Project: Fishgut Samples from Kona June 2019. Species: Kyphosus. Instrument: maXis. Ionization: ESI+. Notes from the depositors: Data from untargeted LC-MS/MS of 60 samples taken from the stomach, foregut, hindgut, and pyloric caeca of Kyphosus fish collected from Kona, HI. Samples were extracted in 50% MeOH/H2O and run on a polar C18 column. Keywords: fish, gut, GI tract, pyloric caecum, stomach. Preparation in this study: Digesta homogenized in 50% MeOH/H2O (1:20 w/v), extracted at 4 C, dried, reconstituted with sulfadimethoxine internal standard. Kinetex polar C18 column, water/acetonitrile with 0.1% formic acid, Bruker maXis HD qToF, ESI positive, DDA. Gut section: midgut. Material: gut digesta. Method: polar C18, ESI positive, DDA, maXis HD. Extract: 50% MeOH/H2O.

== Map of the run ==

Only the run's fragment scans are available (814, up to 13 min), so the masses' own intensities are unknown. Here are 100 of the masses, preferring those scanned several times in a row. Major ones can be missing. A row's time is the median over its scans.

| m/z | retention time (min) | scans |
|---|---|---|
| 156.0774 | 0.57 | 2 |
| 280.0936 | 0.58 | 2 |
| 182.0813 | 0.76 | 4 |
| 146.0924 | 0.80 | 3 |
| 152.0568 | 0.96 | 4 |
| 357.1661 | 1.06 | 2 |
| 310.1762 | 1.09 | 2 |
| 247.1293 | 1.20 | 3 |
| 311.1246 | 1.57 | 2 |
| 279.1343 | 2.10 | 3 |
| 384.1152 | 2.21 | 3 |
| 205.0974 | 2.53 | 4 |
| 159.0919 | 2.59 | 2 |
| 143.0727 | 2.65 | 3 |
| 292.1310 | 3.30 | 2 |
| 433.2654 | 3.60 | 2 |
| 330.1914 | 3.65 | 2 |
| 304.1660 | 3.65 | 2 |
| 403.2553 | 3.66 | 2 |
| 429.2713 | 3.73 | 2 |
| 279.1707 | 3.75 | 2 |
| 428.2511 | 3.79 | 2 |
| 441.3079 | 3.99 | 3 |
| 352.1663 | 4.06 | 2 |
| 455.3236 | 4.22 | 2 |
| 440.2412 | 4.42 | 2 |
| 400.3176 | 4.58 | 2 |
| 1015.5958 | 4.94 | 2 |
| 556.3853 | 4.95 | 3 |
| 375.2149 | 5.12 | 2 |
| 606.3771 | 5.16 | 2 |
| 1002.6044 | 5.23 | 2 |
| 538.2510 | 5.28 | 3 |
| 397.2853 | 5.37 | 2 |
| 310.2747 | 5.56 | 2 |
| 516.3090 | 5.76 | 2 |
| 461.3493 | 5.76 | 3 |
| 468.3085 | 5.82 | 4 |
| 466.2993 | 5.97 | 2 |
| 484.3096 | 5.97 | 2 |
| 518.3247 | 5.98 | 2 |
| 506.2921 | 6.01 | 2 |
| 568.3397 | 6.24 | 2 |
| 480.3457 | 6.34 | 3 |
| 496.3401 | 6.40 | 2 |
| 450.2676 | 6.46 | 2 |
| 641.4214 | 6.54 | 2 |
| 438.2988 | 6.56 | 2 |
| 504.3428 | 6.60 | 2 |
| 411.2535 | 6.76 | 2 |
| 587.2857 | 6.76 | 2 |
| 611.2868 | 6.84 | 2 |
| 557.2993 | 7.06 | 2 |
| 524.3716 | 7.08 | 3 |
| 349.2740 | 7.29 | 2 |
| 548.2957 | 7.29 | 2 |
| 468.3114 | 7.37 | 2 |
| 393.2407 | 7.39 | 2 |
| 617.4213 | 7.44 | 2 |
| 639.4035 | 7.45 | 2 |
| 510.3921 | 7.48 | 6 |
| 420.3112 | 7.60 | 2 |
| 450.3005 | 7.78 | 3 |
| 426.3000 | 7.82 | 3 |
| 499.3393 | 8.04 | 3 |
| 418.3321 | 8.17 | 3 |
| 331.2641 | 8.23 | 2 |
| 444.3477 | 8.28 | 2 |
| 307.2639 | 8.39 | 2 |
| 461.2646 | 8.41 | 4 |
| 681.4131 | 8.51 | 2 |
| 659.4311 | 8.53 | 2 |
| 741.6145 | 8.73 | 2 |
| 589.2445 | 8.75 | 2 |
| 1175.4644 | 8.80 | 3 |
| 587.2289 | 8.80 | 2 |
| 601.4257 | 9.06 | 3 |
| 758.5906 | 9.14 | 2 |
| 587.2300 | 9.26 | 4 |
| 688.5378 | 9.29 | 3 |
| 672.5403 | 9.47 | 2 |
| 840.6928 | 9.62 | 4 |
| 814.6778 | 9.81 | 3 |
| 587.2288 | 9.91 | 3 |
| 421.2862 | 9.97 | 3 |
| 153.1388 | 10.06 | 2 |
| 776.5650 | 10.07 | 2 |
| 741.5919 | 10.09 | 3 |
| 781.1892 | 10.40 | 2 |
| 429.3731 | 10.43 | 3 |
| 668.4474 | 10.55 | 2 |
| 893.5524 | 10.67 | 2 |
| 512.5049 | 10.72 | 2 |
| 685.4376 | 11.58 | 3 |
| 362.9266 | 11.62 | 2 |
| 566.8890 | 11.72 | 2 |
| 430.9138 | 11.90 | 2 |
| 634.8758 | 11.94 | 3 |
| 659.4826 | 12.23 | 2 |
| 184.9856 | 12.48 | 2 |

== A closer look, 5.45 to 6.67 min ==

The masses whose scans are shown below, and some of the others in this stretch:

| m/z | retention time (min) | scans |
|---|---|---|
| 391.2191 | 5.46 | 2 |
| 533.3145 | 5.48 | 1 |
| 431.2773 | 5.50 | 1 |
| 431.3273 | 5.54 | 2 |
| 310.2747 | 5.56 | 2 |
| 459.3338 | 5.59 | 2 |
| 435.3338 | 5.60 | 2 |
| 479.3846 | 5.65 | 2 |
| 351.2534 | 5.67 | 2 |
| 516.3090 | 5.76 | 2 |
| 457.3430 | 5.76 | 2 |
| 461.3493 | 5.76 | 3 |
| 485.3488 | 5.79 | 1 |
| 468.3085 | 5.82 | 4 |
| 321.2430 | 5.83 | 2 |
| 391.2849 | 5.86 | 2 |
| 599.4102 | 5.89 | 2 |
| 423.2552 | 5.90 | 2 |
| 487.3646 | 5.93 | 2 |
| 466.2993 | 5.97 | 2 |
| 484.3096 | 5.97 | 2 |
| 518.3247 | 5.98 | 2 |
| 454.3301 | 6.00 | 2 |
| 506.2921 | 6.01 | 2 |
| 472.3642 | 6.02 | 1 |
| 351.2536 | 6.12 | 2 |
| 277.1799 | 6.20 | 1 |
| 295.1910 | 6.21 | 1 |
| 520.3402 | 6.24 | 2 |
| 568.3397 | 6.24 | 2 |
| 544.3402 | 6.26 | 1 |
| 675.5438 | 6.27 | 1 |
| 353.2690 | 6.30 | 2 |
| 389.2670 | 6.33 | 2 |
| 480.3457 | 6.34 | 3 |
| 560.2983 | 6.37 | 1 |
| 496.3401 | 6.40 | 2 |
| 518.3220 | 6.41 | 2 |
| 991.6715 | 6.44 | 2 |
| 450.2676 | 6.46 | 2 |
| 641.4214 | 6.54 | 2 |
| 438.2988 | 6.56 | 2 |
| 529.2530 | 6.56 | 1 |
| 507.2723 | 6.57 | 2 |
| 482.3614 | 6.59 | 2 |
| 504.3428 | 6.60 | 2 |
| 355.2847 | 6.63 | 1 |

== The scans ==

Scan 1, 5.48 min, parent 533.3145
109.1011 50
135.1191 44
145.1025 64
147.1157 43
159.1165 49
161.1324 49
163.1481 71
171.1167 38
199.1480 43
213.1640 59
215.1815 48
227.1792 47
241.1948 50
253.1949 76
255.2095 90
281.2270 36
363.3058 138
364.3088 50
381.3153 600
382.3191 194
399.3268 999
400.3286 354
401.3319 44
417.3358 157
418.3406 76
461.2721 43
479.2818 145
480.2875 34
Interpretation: The ion is C27H49O8S+.

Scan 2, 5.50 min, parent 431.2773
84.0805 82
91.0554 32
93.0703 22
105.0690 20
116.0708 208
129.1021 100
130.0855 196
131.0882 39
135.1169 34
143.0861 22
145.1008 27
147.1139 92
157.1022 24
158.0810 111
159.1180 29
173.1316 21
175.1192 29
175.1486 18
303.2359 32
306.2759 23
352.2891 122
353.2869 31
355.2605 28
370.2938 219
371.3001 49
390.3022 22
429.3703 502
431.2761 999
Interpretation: Small ions: 158.0810 C7H12NO3+, 145.1008 C11H13+, 135.1169 C10H15+, 129.1021 C6H13N2O+, 116.0708 C5H10NO2+, 84.0805 C5H10N+. Possible markers: 84.0805 (lysine or pipecolate immonium). No formula scored well. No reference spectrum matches.

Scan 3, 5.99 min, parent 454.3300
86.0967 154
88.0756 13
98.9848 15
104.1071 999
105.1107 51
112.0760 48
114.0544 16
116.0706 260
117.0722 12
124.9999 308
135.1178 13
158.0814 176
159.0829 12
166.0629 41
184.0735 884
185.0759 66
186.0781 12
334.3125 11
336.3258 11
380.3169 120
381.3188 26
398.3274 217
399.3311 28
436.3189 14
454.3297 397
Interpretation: Probably LPC O-14:0, C22H48NO6P, as [M+H]+.
Fragment ions: m/z 454.3297 precursor; m/z 184.0735 C5H15NO4P+; m/z 166.0629 C5H13NO3P+; m/z 158.0814 C7H12NO3+; m/z 124.9999 C2H6O4P+; m/z 116.0706 C5H10NO2+; m/z 112.0760 C6H10NO+; m/z 104.1071 C5H14NO+; m/z 86.0967 C5H12N+

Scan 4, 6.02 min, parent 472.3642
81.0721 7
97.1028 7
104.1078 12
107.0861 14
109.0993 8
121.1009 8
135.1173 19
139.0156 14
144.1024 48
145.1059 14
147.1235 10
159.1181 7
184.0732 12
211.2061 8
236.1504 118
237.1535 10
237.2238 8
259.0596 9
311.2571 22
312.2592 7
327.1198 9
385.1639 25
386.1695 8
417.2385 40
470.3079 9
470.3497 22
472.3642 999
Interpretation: Fragments are those of a lyso-DGTS or lyso-DGTA betaine lipid. Mass fits LDGTS 16:1, C26H49NO6, as [M+H]+. Double-bond position and branching are not determined.
Fragment ions: m/z 472.3642 precursor; m/z 311.2571 C19H35O3+; m/z 211.2061 C14H27O+; m/z 144.1024 C7H14NO2+; m/z 135.1173 C10H15+; m/z 121.1009 C9H13+; m/z 107.0861 C8H11+

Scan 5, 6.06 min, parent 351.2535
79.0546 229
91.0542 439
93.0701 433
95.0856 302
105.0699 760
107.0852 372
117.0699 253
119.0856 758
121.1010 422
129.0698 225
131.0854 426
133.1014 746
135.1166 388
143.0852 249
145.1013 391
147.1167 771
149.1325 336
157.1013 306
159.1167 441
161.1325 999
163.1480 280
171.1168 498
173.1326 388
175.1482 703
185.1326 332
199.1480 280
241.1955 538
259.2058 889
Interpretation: The ion is C21H35O4+.
Fragment ions: m/z 259.2058 C18H27O+; m/z 241.1955 C18H25+; m/z 185.1326 C14H17+; m/z 175.1482 C13H19+; m/z 173.1326 C13H17+; m/z 171.1168 C13H15+; m/z 163.1480 C12H19+; m/z 161.1325 C12H17+; m/z 159.1167 C12H15+; m/z 157.1013 C12H13+; m/z 149.1325 C11H17+; m/z 147.1167 C11H15+; m/z 145.1013 C11H13+; m/z 143.0852 C11H11+; m/z 135.1166 C10H15+; m/z 133.1014 C10H13+; m/z 131.0854 C10H11+; m/z 129.0698 C10H9+; m/z 121.1010 C9H13+; m/z 119.0856 C9H11+; m/z 117.0699 C9H9+; m/z 107.0852 C8H11+; m/z 105.0699 C8H9+; m/z 95.0856 C7H11+; m/z 93.0701 C7H9+; m/z 91.0542 C7H7+; m/z 79.0546 C6H7+

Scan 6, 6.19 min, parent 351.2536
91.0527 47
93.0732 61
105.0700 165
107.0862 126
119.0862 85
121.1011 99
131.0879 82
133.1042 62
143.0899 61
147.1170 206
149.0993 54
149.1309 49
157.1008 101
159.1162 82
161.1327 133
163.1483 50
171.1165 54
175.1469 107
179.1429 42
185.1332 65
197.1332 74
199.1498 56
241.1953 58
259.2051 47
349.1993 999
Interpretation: The ion is C21H35O4+. Some main peaks are unassigned, so the spectrum may be mixed.

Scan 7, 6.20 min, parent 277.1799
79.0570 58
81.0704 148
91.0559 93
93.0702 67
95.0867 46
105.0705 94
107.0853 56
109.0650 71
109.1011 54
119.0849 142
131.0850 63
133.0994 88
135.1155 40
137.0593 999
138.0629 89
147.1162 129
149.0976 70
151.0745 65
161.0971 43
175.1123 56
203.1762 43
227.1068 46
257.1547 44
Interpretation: The ion is C17H25O3+.
Fragment ions: m/z 175.1123 C12H15O+; m/z 161.0971 C11H13O+; m/z 151.0745 C9H11O2+; m/z 147.1162 C11H15+; m/z 137.0593 C8H9O2+; m/z 131.0850 C10H11+; m/z 119.0849 C9H11+; m/z 109.1011 C8H13+; m/z 109.0650 C7H9O+; m/z 107.0853 C8H11+; m/z 105.0705 C8H9+; m/z 93.0702 C7H9+; m/z 81.0704 C6H9+

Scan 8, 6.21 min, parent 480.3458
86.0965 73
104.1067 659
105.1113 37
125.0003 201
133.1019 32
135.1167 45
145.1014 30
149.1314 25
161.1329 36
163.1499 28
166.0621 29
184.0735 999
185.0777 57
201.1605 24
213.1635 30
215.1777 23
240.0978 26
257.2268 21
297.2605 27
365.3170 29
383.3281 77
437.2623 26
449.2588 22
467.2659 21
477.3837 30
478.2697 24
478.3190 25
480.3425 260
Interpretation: C24H51NO6P+; most likely C24H50NO6P as [M+H]+. No structure assigned. Class: Glycerophospholipids.
Fragment ions: m/z 480.3425 precursor; m/z 184.0735 C5H15NO4P+; m/z 135.1167 C10H15+; m/z 125.0003 C2H6O4P+; m/z 104.1067 C5H14NO+; m/z 86.0965 C5H12N+

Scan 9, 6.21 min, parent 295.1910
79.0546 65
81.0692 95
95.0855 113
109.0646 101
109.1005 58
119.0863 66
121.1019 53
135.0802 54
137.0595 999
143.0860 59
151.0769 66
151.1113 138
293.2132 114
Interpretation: Best ion formula, uncertain: C17H27O4+. This ion alone may not settle the call.
Fragment ions: m/z 151.1113 C10H15O+; m/z 143.0860 C11H11+; m/z 137.0595 C8H9O2+; m/z 135.0802 C9H11O+; m/z 121.1019 C9H13+; m/z 119.0863 C9H11+; m/z 109.1005 C8H13+; m/z 109.0646 C7H9O+; m/z 95.0855 C7H11+; m/z 81.0692 C6H9+; m/z 79.0546 C6H7+

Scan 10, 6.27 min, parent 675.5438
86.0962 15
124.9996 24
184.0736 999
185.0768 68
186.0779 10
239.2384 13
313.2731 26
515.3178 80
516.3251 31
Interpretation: Fragments are those of a sphingomyelin. Mass fits SM 32:1;O2, C37H75N2O6P, as [M+H]+.
Fragment ions: m/z 184.0736 C5H15NO4P+

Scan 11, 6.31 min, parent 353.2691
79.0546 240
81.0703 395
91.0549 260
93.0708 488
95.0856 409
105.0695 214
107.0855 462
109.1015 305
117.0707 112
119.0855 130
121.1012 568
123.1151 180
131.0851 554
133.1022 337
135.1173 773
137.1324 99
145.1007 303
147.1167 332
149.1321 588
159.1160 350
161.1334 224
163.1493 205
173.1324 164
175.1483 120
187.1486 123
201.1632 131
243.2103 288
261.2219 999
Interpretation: C21H37O4+; most likely C21H36O4 as [M+H]+. No structure assigned.
Fragment ions: m/z 261.2219 C18H29O+; m/z 243.2103 C18H27+; m/z 187.1486 C14H19+; m/z 175.1483 C13H19+; m/z 173.1324 C13H17+; m/z 161.1334 C12H17+; m/z 159.1160 C12H15+; m/z 149.1321 C11H17+; m/z 147.1167 C11H15+; m/z 145.1007 C11H13+; m/z 137.1324 C10H17+; m/z 135.1173 C10H15+; m/z 131.0851 C10H11+; m/z 121.1012 C9H13+; m/z 119.0855 C9H11+; m/z 117.0707 C9H9+; m/z 109.1015 C8H13+; m/z 107.0855 C8H11+; m/z 105.0695 C8H9+; m/z 95.0856 C7H11+; m/z 93.0708 C7H9+; m/z 91.0549 C7H7+; m/z 81.0703 C6H9+; m/z 79.0546 C6H7+

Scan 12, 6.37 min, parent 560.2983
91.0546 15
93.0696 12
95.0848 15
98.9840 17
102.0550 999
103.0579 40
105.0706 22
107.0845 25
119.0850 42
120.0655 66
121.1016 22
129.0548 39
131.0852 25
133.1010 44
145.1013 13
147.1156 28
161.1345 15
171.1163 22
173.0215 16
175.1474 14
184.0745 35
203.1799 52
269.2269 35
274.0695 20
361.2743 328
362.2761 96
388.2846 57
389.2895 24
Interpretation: C27H47NO9P+; most likely C27H46NO9P as [M+H]+. No structure assigned.
Candidates for C27H46NO9P [M+H]+, with the chance of each: CCCCCC=CCC=CCC=CCC=CCCCC(=O)OC(CO)COP(=O)(O)OCCNCC(=O)O (in silico), p=5%; CCCCCC=CCC=CCC=CCC=CCCCC(=O)OC(CO)COP(=O)(O)OCC(N)C(=O)OC (in silico), p=5%; none of these, p=90%
Fragment ions: m/z 388.2846 C24H38NO3+; m/z 361.2743 C23H37O3+; m/z 203.1799 C15H23+; m/z 133.1010 C10H13+; m/z 120.0655 C4H10NO3+; m/z 119.0850 C9H11+; m/z 102.0550 C4H8NO2+

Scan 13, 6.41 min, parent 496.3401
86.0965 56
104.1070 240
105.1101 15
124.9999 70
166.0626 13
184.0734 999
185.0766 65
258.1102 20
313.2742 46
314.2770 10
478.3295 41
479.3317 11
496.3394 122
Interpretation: [M+H]+ of LPC 16:0, C24H50NO7P (rule-based lipid annotation).
Fragment ions: m/z 496.3394 precursor; m/z 478.3295 C24H49NO6P+; m/z 313.2742 C19H37O3+; m/z 184.0734 C5H15NO4P+; m/z 124.9999 C2H6O4P+; m/z 104.1070 C5H14NO+; m/z 86.0965 C5H12N+

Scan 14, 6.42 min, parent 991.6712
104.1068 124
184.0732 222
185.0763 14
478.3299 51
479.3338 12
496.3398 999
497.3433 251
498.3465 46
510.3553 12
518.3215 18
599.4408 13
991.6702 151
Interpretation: Appears at about the same time as scan 13, and together they fit one molecule, C24H50NO7P, as [M+H]+ there and [2M+H]+ here. So this ion is probably C48H101N2O14P2+.
Fragment ions: m/z 991.6702 precursor; m/z 496.3398 C24H51NO7P+; m/z 184.0732 C5H15NO4P+; m/z 104.1068 C5H14NO+

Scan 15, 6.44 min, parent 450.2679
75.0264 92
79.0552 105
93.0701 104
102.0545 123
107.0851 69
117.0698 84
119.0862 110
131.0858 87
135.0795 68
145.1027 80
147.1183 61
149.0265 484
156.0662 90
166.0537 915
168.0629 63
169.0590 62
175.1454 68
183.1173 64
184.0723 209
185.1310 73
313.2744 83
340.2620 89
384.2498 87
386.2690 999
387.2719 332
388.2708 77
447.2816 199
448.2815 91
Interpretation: C25H40NO4S+; most likely C25H39NO4S as [M+H]+. No structure assigned. Class: Carboxylic acids and derivatives.
Fragment ions: m/z 386.2690 C24H36NO3+; m/z 313.2744 C19H37O3+; m/z 183.1173 C14H15+; m/z 166.0537 C5H12NO3S+; m/z 156.0662 C7H10NO3+; m/z 149.0265 C5H9O3S+; m/z 135.0795 C9H11O+; m/z 131.0858 C10H11+; m/z 119.0862 C9H11+; m/z 117.0698 C9H9+; m/z 107.0851 C8H11+; m/z 102.0545 C4H8NO2+; m/z 93.0701 C7H9+; m/z 79.0552 C6H7+; m/z 75.0264 C3H7S+

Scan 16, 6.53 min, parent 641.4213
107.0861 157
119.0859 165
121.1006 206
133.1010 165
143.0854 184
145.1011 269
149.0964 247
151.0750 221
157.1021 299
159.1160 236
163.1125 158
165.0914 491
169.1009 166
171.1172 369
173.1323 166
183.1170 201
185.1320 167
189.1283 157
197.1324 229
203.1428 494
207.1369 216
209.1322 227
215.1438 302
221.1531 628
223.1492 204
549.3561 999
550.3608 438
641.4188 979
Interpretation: Small ions: 173.1323 C13H17+, 171.1172 C13H15+, 169.1009 C13H13+, 165.0914 C10H13O2+, 149.0964 C10H13O+, 145.1011 C11H13+, 143.0854 C11H11+, 133.1010 C10H13+, 121.1006 C9H13+, 119.0859 C9H11+, 107.0861 C8H11+. No formula scored well. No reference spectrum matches.

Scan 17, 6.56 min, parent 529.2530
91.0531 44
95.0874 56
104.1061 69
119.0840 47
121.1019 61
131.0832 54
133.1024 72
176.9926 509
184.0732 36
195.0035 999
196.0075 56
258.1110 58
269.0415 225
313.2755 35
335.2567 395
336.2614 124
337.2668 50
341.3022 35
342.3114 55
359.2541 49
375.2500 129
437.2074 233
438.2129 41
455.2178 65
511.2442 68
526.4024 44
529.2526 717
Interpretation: A weak lead: LPG 18:3, C24H43O9P, [M+Na]+.
Fragment ions: m/z 529.2526 precursor; m/z 511.2442 C24H41NaO8P+; m/z 375.2500 C21H36NaO4+; m/z 335.2567 C19H36NaO3+; m/z 195.0035 C3H9NaO6P+; m/z 176.9926 C3H7NaO5P+; m/z 121.1019 C9H13+

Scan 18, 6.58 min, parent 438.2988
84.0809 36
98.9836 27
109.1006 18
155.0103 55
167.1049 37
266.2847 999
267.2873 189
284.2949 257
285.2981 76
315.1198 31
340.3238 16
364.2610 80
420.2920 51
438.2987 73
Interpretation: C21H44NO6P, seen as [M+H]+: LPE O-16:1. Class: ether lysophosphatidylethanolamine.
Fragment ions: m/z 438.2987 precursor; m/z 364.2610 C18H39NO4P+; m/z 284.2949 C18H38NO+; m/z 266.2847 C18H36N+; m/z 155.0103 C3H8O5P+; m/z 98.9836 H4O4P+; m/z 84.0809 C5H10N+

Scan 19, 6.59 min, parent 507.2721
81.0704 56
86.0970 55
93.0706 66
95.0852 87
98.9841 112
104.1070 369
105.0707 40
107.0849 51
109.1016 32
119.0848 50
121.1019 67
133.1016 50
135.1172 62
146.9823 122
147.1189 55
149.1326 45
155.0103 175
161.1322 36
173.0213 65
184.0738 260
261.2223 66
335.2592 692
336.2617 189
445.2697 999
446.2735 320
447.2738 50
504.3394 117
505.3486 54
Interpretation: Elutes with scan 17, and together they fit one molecule, C24H43O9P, as [M+Na]+ there and [M+H]+ here. Probably LPG 18:3, C24H43O9P, as [M+H]+.
Fragment ions: m/z 445.2697 C23H42O6P+; m/z 335.2592 C21H35O3+; m/z 261.2223 C18H29O+; m/z 173.0213 C3H10O6P+; m/z 155.0103 C3H8O5P+; m/z 149.1326 C11H17+; m/z 135.1172 C10H15+; m/z 133.1016 C10H13+; m/z 121.1019 C9H13+; m/z 119.0848 C9H11+; m/z 107.0849 C8H11+; m/z 105.0707 C8H9+; m/z 98.9841 H4O4P+; m/z 95.0852 C7H11+; m/z 93.0706 C7H9+; m/z 81.0704 C6H9+

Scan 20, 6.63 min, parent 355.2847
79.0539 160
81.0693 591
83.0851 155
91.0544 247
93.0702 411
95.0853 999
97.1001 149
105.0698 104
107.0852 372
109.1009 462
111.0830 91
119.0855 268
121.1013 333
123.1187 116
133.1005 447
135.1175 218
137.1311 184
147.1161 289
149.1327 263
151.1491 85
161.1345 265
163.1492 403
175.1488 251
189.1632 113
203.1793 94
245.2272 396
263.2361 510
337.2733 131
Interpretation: C21H39O4+; most likely C21H38O4 as [M+H]+. No structure assigned.
Fragment ions: m/z 337.2733 C21H37O3+; m/z 263.2361 C18H31O+; m/z 245.2272 C18H29+; m/z 189.1632 C14H21+; m/z 175.1488 C13H19+; m/z 151.1491 C11H19+; m/z 149.1327 C11H17+; m/z 147.1161 C11H15+; m/z 135.1175 C10H15+; m/z 133.1005 C10H13+; m/z 121.1013 C9H13+; m/z 119.0855 C9H11+; m/z 109.1009 C8H13+; m/z 107.0852 C8H11+; m/z 105.0698 C8H9+; m/z 95.0853 C7H11+; m/z 93.0702 C7H9+; m/z 91.0544 C7H7+; m/z 83.0851 C6H11+; m/z 81.0693 C6H9+; m/z 79.0539 C6H7+

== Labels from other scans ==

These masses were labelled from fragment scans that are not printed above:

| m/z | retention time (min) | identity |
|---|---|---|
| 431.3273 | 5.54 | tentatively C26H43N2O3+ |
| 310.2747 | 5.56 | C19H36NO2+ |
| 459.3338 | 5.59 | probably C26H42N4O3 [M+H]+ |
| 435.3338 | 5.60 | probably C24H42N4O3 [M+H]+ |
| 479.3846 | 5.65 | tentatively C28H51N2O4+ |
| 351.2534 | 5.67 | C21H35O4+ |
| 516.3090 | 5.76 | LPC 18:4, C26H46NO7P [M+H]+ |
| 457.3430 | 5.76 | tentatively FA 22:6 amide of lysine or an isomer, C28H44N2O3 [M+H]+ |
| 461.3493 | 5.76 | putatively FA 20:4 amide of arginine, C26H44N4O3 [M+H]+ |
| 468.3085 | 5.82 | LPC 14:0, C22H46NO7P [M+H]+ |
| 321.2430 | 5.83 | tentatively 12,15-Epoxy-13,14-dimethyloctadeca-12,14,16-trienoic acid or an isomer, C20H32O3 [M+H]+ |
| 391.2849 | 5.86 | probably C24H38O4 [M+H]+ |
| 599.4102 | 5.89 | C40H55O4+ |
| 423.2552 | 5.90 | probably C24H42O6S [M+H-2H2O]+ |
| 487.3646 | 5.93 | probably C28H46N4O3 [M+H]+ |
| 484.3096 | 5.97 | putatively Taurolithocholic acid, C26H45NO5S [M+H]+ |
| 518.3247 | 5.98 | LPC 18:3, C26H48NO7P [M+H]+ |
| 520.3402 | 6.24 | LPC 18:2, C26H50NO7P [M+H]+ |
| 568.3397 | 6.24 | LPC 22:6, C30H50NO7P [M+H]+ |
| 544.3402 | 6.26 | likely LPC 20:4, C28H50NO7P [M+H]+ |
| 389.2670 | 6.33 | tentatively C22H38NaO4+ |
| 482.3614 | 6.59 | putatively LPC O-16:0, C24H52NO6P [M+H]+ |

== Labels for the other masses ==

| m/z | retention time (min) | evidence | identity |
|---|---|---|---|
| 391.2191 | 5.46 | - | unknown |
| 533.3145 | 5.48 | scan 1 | probably C27H49O8S+ |
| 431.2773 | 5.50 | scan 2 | unknown |
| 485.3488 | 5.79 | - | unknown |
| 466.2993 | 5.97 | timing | probably [M+H-H2O]+ of the molecule that gives 484.3096 (putatively Taurolithocholic acid) |
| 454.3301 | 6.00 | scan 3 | likely LPC O-14:0, C22H48NO6P [M+H]+ |
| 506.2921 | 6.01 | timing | probably [M+Na]+ of the molecule that gives 484.3096 (putatively Taurolithocholic acid) |
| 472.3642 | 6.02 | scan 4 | LDGTS 16:1, C26H49NO6 [M+H]+ |
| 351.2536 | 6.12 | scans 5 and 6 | C21H35O4+ |
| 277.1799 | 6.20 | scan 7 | C17H25O3+ |
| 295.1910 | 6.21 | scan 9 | tentatively C17H27O4+ |
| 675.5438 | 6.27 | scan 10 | SM 32:1;O2, C37H75N2O6P [M+H]+ |
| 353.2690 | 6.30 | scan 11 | probably C21H36O4 [M+H]+ |
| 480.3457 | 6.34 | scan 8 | probably C24H50NO6P [M+H]+ |
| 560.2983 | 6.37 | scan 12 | probably C27H46NO9P [M+H]+ |
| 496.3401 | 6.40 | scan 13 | LPC 16:0, C24H50NO7P [M+H]+ |
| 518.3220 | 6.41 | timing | probably [M+Na]+ of the molecule that gives 496.3401 (LPC 16:0) |
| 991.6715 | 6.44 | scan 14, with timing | probably [2M+H]+ of the molecule that gives 496.3401 (LPC 16:0) |
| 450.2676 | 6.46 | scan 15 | probably C25H39NO4S [M+H]+ |
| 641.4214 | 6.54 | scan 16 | unknown |
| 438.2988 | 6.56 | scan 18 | putatively LPE O-16:1, C21H44NO6P [M+H]+ |
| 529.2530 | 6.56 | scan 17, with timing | probably [M+Na]+ of the molecule that gives 507.2723 (likely LPG 18:3) |
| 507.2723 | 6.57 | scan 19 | likely LPG 18:3, C24H43O9P [M+H]+ |
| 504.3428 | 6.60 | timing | probably [M+Na]+ of the molecule that gives 482.3614 (putatively LPC O-16:0) |
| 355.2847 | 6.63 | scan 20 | probably C21H38O4 [M+H]+ |

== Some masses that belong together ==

- At 5.97 min, 3 masses probably come from one molecule, putatively Taurolithocholic acid (C26H45NO5S): 484.3096 [M+H]+, 506.2921 [M+Na]+ and 466.2993 [M+H-H2O]+.
- At 6.40 min, 3 masses probably come from one molecule, LPC 16:0 (C24H50NO7P): 496.3401 [M+H]+, 518.3220 [M+Na]+ and 991.6715 [2M+H]+.
- At 6.57 min, 2 masses probably come from one molecule, likely LPG 18:3 (C24H43O9P): 507.2723 [M+H]+ and 529.2530 [M+Na]+.
- At 6.59 min, 2 masses probably come from one molecule, putatively LPC O-16:0 (C24H52NO6P): 482.3614 [M+H]+ and 504.3428 [M+Na]+.